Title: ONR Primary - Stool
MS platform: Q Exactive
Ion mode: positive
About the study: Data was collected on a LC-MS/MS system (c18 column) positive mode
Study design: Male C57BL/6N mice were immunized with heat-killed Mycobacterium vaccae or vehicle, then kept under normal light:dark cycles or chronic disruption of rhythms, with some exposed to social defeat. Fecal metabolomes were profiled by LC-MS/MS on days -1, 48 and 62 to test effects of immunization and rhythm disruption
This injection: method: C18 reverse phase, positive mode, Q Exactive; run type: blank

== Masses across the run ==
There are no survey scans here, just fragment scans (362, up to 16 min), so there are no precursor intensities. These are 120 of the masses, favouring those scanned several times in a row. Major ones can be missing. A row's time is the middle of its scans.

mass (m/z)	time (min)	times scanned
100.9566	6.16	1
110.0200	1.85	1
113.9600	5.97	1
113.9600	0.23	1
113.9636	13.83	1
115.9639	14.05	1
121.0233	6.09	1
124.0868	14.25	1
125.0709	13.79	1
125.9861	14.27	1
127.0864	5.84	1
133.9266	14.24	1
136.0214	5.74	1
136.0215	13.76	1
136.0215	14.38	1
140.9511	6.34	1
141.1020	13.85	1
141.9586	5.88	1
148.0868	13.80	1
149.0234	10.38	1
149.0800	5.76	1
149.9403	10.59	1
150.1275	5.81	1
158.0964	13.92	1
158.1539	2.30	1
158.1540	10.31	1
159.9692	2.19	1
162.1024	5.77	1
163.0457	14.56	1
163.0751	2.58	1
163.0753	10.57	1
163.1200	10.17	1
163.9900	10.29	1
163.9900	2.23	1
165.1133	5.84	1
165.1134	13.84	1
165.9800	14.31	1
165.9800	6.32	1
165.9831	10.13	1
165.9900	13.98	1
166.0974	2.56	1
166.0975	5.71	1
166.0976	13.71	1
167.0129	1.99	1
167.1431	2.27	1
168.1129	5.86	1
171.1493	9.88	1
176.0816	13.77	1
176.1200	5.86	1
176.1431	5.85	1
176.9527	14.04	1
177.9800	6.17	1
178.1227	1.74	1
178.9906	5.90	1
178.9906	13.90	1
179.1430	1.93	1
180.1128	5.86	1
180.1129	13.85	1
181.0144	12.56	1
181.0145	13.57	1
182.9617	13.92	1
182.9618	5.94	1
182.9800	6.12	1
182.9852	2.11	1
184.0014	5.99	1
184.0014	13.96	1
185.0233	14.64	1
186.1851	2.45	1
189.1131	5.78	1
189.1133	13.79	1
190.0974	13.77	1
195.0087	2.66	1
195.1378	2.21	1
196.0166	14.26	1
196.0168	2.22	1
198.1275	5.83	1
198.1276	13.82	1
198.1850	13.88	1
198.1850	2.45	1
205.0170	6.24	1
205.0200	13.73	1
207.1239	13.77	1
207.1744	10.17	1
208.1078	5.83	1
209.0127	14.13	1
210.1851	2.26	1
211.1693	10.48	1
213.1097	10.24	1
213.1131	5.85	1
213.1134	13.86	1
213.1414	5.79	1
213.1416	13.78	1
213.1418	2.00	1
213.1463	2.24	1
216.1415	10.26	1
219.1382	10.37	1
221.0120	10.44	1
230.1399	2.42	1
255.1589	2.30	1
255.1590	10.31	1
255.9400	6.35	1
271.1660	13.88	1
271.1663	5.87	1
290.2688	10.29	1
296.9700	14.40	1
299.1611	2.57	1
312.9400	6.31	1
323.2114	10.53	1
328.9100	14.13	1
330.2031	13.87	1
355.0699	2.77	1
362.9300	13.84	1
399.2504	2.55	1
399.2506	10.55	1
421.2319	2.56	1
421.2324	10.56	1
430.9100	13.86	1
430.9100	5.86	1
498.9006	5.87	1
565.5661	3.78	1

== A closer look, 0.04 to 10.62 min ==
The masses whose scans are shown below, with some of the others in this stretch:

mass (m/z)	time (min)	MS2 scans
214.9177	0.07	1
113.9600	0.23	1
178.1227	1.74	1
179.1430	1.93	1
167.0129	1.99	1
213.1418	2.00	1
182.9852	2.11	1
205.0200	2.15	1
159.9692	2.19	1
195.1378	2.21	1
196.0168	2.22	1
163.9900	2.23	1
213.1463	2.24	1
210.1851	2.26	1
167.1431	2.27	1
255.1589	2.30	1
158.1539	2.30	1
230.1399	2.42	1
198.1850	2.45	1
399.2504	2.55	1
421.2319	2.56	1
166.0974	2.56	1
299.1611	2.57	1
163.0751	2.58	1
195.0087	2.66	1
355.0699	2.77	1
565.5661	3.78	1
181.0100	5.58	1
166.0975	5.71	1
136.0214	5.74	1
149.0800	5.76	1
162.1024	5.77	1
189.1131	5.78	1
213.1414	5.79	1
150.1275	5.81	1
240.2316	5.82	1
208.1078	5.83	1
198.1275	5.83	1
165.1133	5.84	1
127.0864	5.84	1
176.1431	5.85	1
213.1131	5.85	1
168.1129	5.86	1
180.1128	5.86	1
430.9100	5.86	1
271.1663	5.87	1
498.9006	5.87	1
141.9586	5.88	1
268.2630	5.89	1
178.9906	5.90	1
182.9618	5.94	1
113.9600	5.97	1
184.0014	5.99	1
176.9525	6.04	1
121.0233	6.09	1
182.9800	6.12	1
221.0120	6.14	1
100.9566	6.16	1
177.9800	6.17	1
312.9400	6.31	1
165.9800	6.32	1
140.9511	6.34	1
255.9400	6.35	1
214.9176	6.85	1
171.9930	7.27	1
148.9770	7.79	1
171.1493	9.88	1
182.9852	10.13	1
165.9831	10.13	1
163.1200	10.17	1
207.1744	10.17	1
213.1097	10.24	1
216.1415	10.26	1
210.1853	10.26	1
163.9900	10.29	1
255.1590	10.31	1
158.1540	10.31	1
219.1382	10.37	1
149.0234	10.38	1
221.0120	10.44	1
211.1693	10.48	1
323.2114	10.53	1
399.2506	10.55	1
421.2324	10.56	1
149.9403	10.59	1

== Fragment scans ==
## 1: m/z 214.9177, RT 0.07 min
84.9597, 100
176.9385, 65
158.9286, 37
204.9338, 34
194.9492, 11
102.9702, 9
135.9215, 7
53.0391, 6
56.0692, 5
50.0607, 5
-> Reads as inorganic or metal-containing ion.

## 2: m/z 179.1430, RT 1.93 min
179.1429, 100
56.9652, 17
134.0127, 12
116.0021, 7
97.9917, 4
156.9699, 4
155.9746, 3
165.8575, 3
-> Best ion formula, uncertain: C12H19O+. This scan alone may not settle the call.

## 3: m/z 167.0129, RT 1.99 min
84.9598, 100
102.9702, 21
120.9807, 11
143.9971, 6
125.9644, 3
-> Reads as inorganic or metal-containing ion.

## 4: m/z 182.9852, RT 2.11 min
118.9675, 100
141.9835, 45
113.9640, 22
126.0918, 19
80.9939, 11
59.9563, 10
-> Reads as inorganic or metal-containing ion.

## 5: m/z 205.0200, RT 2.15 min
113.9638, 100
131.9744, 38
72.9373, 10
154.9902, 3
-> Reads as inorganic or metal-containing ion.

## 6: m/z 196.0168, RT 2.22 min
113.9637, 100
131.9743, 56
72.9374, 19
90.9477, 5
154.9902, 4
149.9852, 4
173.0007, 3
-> Reads as inorganic or metal-containing ion.

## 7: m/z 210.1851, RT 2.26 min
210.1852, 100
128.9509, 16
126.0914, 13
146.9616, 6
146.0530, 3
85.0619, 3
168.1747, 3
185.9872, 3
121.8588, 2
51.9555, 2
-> Best ion formula, uncertain: C13H24NO+.

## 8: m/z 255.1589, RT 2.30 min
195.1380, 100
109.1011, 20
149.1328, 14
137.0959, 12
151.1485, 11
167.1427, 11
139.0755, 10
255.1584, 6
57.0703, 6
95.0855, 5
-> Likely formula C14H22O4 ([M+H]+, ion C14H23O4+).
Fragment ions: 255.1584 C14H23O4+ precursor; 195.1380 C12H19O2+; 167.1427 C11H19O+; 151.1485 C11H19+; 149.1328 C11H17+; 139.0755 C8H11O2+; 137.0959 C9H13O+; 109.1011 C8H13+; 95.0855 C7H11+; 57.0703 C4H9+

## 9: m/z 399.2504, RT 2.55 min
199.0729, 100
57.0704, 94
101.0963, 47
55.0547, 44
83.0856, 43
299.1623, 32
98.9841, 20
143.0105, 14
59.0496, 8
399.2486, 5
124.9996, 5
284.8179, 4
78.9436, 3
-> Tentatively Tri(butoxyethyl)phosphate, CCCCOCCOP(=O)(OCCOCCCC)OCCOCCCC (C18H39O7P, [M+H]+). Class: Organic phosphoric acids and derivatives.
Structure candidates for C18H39O7P [M+H]+, most likely first: Tri(butoxyethyl)phosphate, CCCCOCCOP(=O)(OCCOCCCC)OCCOCCCC, p=0.51; not listed, p=0.49
Fragment ions: 399.2486 C18H40O7P+ precursor; 299.1623 C12H28O6P+; 199.0729 C6H16O5P+; 143.0105 C2H8O5P+; 124.9996 C2H6O4P+; 101.0963 C6H13O+; 98.9841 H4O4P+; 83.0856 C6H11+; 59.0496 C3H7O+; 57.0704 C4H9+; 55.0547 C4H7+

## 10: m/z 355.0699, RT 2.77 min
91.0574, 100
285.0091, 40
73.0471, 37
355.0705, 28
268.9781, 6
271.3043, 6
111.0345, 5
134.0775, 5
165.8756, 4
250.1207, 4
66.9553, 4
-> Reads as siloxane background ion.

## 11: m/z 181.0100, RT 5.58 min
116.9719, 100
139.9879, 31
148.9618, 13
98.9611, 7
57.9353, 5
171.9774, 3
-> Reads as inorganic or metal-containing ion.

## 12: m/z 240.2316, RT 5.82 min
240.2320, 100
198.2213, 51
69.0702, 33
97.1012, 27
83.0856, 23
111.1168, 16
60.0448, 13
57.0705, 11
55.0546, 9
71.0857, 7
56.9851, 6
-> The ion is C15H30NO+.
Fragment ions: 240.2320 C15H30NO+ precursor; 198.2213 C13H28N+; 111.1168 C8H15+; 97.1012 C7H13+; 83.0856 C6H11+; 71.0857 C5H11+; 69.0702 C5H9+; 60.0448 C2H6NO+; 57.0705 C4H9+; 55.0546 C4H7+

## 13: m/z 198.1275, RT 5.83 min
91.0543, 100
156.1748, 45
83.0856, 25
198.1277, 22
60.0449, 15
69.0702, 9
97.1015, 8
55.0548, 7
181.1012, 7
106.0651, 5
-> The ion is C14H16N+. Class: Benzene and substituted derivatives.
Fragment ions: 198.1277 C14H16N+ precursor; 181.1012 C14H13+; 106.0651 C7H8N+; 91.0543 C7H7+; 83.0856 C6H11+; 69.0702 C5H9+; 55.0548 C4H7+

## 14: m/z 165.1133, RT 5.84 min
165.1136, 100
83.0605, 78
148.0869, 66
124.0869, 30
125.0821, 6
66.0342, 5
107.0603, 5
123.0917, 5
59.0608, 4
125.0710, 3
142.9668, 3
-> The ion is C8H13N4+.
Fragment ions: 165.1136 C8H13N4+ precursor; 148.0869 C8H10N3+; 125.0821 C5H9N4+; 124.0869 C6H10N3+; 123.0917 C7H11N2+; 107.0603 C6H7N2+; 83.0605 C4H7N2+; 66.0342 C4H4N+; 59.0608 C2H7N2+

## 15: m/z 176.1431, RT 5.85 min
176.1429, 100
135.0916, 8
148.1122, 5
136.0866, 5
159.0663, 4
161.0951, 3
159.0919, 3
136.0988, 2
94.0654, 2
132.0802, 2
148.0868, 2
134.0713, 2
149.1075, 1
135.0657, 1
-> Best ion formula, uncertain: C12H18N+.

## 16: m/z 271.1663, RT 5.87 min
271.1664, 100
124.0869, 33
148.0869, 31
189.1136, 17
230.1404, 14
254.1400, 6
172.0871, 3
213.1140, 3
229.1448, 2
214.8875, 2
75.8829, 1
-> Best ion formula, uncertain: C14H19N6+.
Fragment ions: 271.1664 C14H19N6+ precursor; 254.1400 C14H16N5+; 230.1404 C12H16N5+; 229.1448 C13H17N4+; 213.1140 C12H13N4+; 189.1136 C10H13N4+; 172.0871 C10H10N3+; 148.0869 C8H10N3+; 124.0869 C6H10N3+

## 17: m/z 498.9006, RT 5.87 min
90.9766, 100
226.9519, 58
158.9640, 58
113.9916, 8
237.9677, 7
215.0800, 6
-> Reads as salt cluster ion.

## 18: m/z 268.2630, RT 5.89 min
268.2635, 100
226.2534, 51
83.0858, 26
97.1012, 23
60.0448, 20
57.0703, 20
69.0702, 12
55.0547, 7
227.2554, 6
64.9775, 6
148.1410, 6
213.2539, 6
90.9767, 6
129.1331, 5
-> The ion is C17H34NO+.
Fragment ions: 268.2635 C17H34NO+ precursor; 226.2534 C15H32N+; 97.1012 C7H13+; 83.0858 C6H11+; 69.0702 C5H9+; 60.0448 C2H6NO+; 57.0703 C4H9+; 55.0547 C4H7+

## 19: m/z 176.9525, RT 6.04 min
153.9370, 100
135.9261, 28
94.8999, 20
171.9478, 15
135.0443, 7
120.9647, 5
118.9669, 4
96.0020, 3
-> Reads as inorganic or metal-containing ion.

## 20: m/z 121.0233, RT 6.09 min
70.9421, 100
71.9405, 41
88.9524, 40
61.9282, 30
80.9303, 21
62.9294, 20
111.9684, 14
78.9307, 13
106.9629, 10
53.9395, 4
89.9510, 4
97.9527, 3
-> Reads as inorganic or metal-containing ion.

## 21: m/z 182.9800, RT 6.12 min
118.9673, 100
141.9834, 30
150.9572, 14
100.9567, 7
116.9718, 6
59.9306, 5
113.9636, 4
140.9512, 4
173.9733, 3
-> Reads as inorganic or metal-containing ion.

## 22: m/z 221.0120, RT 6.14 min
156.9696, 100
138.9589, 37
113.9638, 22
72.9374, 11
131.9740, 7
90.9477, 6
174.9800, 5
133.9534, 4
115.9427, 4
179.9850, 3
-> Reads as inorganic or metal-containing ion.

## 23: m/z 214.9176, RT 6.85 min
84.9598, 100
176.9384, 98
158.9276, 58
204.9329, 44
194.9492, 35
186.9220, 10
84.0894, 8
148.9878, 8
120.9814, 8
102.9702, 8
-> Reads as inorganic or metal-containing ion.

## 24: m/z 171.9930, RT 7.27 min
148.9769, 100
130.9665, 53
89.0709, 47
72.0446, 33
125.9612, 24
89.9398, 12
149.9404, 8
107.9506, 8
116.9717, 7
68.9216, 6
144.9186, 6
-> Reads as inorganic or metal-containing ion.

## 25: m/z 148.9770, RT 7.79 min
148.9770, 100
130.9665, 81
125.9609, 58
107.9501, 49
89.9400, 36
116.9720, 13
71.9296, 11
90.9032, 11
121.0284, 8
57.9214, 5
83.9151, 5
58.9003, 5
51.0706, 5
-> Reads as inorganic or metal-containing ion.

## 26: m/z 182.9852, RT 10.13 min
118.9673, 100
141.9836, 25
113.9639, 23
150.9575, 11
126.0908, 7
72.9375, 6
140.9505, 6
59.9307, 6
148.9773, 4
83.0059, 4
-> Reads as inorganic or metal-containing ion.

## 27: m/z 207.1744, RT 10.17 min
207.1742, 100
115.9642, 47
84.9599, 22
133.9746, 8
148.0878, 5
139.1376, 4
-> Best ion formula, uncertain: C14H23O+. The call may need more than this one scan.

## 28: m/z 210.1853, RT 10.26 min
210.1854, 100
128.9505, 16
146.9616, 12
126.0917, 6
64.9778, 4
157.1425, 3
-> Best ion formula, uncertain: C13H24NO+. This scan alone may not settle the call.

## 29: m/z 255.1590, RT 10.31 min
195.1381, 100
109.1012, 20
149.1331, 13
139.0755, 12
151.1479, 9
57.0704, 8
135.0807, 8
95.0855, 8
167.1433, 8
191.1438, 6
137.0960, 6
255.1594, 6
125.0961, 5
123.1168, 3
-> Likely formula C14H22O4 ([M+H]+, ion C14H23O4+).
Fragment ions: 255.1594 C14H23O4+ precursor; 195.1381 C12H19O2+; 191.1438 C13H19O+; 167.1433 C11H19O+; 151.1479 C11H19+; 149.1331 C11H17+; 139.0755 C8H11O2+; 137.0960 C9H13O+; 135.0807 C9H11O+; 125.0961 C8H13O+; 109.1012 C8H13+; 95.0855 C7H11+; 57.0704 C4H9+

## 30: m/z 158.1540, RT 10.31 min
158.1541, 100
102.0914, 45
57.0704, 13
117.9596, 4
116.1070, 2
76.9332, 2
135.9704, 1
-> Likely formula C9H19NO ([M+H]+, ion C9H20NO+).
Fragment ions: 158.1541 C9H20NO+ precursor; 102.0914 C5H12NO+; 57.0704 C4H9+

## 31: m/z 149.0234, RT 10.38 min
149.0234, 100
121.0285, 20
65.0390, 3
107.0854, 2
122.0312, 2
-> The ion is C8H5O3+.
Fragment ions: 149.0234 C8H5O3+ precursor; 121.0285 C7H5O2+; 65.0390 C5H5+

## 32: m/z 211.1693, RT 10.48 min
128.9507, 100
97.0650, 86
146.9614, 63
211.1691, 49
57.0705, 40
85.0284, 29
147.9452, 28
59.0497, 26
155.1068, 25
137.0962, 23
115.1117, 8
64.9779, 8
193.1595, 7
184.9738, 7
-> Likely formula C13H22O2 ([M+H]+, ion C13H23O2+).
Fragment ions: 211.1691 C13H23O2+ precursor; 193.1595 C13H21O+; 155.1068 C9H15O2+; 137.0962 C9H13O+; 115.1117 C7H15O+; 97.0650 C6H9O+; 85.0284 C4H5O2+; 59.0497 C3H7O+; 57.0705 C4H9+

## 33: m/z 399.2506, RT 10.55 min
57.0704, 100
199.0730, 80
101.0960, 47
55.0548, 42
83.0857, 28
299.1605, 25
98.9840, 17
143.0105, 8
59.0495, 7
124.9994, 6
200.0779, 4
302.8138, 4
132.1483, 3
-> [M+H]+ of C18H39O7P: Tri(butoxyethyl)phosphate, CCCCOCCOP(=O)(OCCOCCCC)OCCOCCCC, or an isomer much like it. Class: Organic phosphoric acids and derivatives.
Structure candidates for C18H39O7P [M+H]+, most likely first: Tri(butoxyethyl)phosphate, CCCCOCCOP(=O)(OCCOCCCC)OCCOCCCC, p=0.48; not listed, p=0.52
Fragment ions: 299.1605 C12H28O6P+; 199.0730 C6H16O5P+; 143.0105 C2H8O5P+; 124.9994 C2H6O4P+; 101.0960 C6H13O+; 98.9840 H4O4P+; 83.0857 C6H11+; 59.0495 C3H7O+; 57.0704 C4H9+; 55.0548 C4H7+

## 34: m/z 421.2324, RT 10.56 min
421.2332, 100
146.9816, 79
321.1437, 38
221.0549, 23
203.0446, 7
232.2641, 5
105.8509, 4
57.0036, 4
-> Appears at about the same time as scan 33, and together they fit one molecule, C18H39O7P, as [M+H]+ there and [M+Na]+ here. That would make the ion C18H39NaO7P+.
Structure candidates for C18H39O7P [M+Na]+, most likely first: Tri(butoxyethyl)phosphate, CCCCOCCOP(=O)(OCCOCCCC)OCCOCCCC, p=0.10; not listed, p=0.90
Fragment ions: 421.2332 C18H39NaO7P+ precursor; 321.1437 C12H27NaO6P+; 221.0549 C6H15NaO5P+; 203.0446 C6H13NaO4P+; 146.9816 C2H5NaO4P+

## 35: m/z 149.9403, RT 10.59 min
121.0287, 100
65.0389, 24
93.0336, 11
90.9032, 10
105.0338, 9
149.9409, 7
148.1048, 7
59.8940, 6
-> Unassigned.

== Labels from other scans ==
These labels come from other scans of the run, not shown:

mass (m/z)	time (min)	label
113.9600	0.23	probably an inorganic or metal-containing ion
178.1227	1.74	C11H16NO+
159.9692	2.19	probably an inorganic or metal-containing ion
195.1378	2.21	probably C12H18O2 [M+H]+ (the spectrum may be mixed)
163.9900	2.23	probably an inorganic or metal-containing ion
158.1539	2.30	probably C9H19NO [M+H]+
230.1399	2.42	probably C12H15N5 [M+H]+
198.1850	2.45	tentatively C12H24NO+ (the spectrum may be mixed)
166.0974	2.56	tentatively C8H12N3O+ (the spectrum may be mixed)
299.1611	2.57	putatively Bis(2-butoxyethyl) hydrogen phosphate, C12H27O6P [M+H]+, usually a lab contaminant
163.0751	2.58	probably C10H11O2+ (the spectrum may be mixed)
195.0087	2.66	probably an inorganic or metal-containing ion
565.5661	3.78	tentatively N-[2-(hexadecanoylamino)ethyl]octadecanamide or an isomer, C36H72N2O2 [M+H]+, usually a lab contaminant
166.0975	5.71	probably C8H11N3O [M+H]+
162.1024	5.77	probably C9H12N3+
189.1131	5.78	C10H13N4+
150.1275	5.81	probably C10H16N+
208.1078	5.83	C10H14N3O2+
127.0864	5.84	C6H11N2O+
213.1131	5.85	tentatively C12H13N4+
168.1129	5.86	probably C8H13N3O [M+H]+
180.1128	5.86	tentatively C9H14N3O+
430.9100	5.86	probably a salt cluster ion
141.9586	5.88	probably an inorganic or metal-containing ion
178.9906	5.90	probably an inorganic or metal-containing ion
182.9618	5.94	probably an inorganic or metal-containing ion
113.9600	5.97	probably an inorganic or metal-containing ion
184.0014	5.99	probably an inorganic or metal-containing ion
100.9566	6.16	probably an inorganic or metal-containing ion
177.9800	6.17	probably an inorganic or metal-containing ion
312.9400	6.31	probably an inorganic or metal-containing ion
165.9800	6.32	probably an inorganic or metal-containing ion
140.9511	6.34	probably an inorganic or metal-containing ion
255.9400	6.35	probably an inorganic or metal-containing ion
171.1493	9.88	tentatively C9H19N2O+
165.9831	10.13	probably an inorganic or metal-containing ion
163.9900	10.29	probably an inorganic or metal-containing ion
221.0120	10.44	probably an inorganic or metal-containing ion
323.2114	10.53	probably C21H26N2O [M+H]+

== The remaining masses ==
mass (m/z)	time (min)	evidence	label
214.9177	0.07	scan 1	probably an inorganic or metal-containing ion
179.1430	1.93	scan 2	tentatively C12H19O+
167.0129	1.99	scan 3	probably an inorganic or metal-containing ion
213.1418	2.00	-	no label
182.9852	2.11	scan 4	probably an inorganic or metal-containing ion
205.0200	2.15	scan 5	probably an inorganic or metal-containing ion
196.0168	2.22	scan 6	probably an inorganic or metal-containing ion
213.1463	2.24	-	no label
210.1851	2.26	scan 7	tentatively C13H24NO+
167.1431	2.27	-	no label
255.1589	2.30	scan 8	probably C14H22O4 [M+H]+
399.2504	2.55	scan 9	tentatively Tri(butoxyethyl)phosphate, C18H39O7P [M+H]+, usually a lab contaminant
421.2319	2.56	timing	probably [M+Na]+ of the molecule that gives 399.2504 (tentatively Tri(butoxyethyl)phosphate), usually a lab contaminant
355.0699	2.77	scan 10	probably a siloxane background ion
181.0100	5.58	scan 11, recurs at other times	probably an inorganic or metal-containing ion (perhaps background, or a peak's tail)
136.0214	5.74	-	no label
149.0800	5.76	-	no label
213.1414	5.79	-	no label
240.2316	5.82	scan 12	C15H30NO+
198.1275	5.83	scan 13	C14H16N+
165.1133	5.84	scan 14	C8H13N4+
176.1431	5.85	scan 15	tentatively C12H18N+
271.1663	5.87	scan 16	tentatively C14H19N6+
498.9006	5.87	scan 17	probably a salt cluster ion
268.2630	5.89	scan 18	C17H34NO+
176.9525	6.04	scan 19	probably an inorganic or metal-containing ion
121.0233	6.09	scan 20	probably an inorganic or metal-containing ion
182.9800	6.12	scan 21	probably an inorganic or metal-containing ion
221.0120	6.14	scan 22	probably an inorganic or metal-containing ion
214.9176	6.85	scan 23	probably an inorganic or metal-containing ion
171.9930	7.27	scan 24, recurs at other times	probably an inorganic or metal-containing ion (perhaps background, or a peak's tail)
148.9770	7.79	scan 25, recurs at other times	probably an inorganic or metal-containing ion (perhaps background, or a peak's tail)
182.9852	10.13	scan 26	probably an inorganic or metal-containing ion
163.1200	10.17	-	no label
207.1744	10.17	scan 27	tentatively C14H23O+
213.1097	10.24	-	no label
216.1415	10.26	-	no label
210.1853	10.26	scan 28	tentatively C13H24NO+
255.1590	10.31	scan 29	probably C14H22O4 [M+H]+
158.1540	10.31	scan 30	probably C9H19NO [M+H]+
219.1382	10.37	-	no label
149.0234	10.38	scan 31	C8H5O3+
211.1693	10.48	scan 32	probably C13H22O2 [M+H]+
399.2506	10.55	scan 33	Tri(butoxyethyl)phosphate or an isomer, C18H39O7P [M+H]+, usually a lab contaminant
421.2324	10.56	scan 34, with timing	probably [M+Na]+ of the molecule that gives 399.2506 (Tri(butoxyethyl)phosphate or an isomer), usually a lab contaminant
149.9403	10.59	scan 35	no label

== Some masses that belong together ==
- At 2.55 min, 2 masses probably come from one molecule, tentatively Tri(butoxyethyl)phosphate (C18H39O7P), usually a lab contaminant: 399.2504 [M+H]+ and 421.2319 [M+Na]+.
- At 10.55 min, 2 masses probably come from one molecule, Tri(butoxyethyl)phosphate or an isomer (C18H39O7P), usually a lab contaminant: 399.2506 [M+H]+ and 421.2324 [M+Na]+.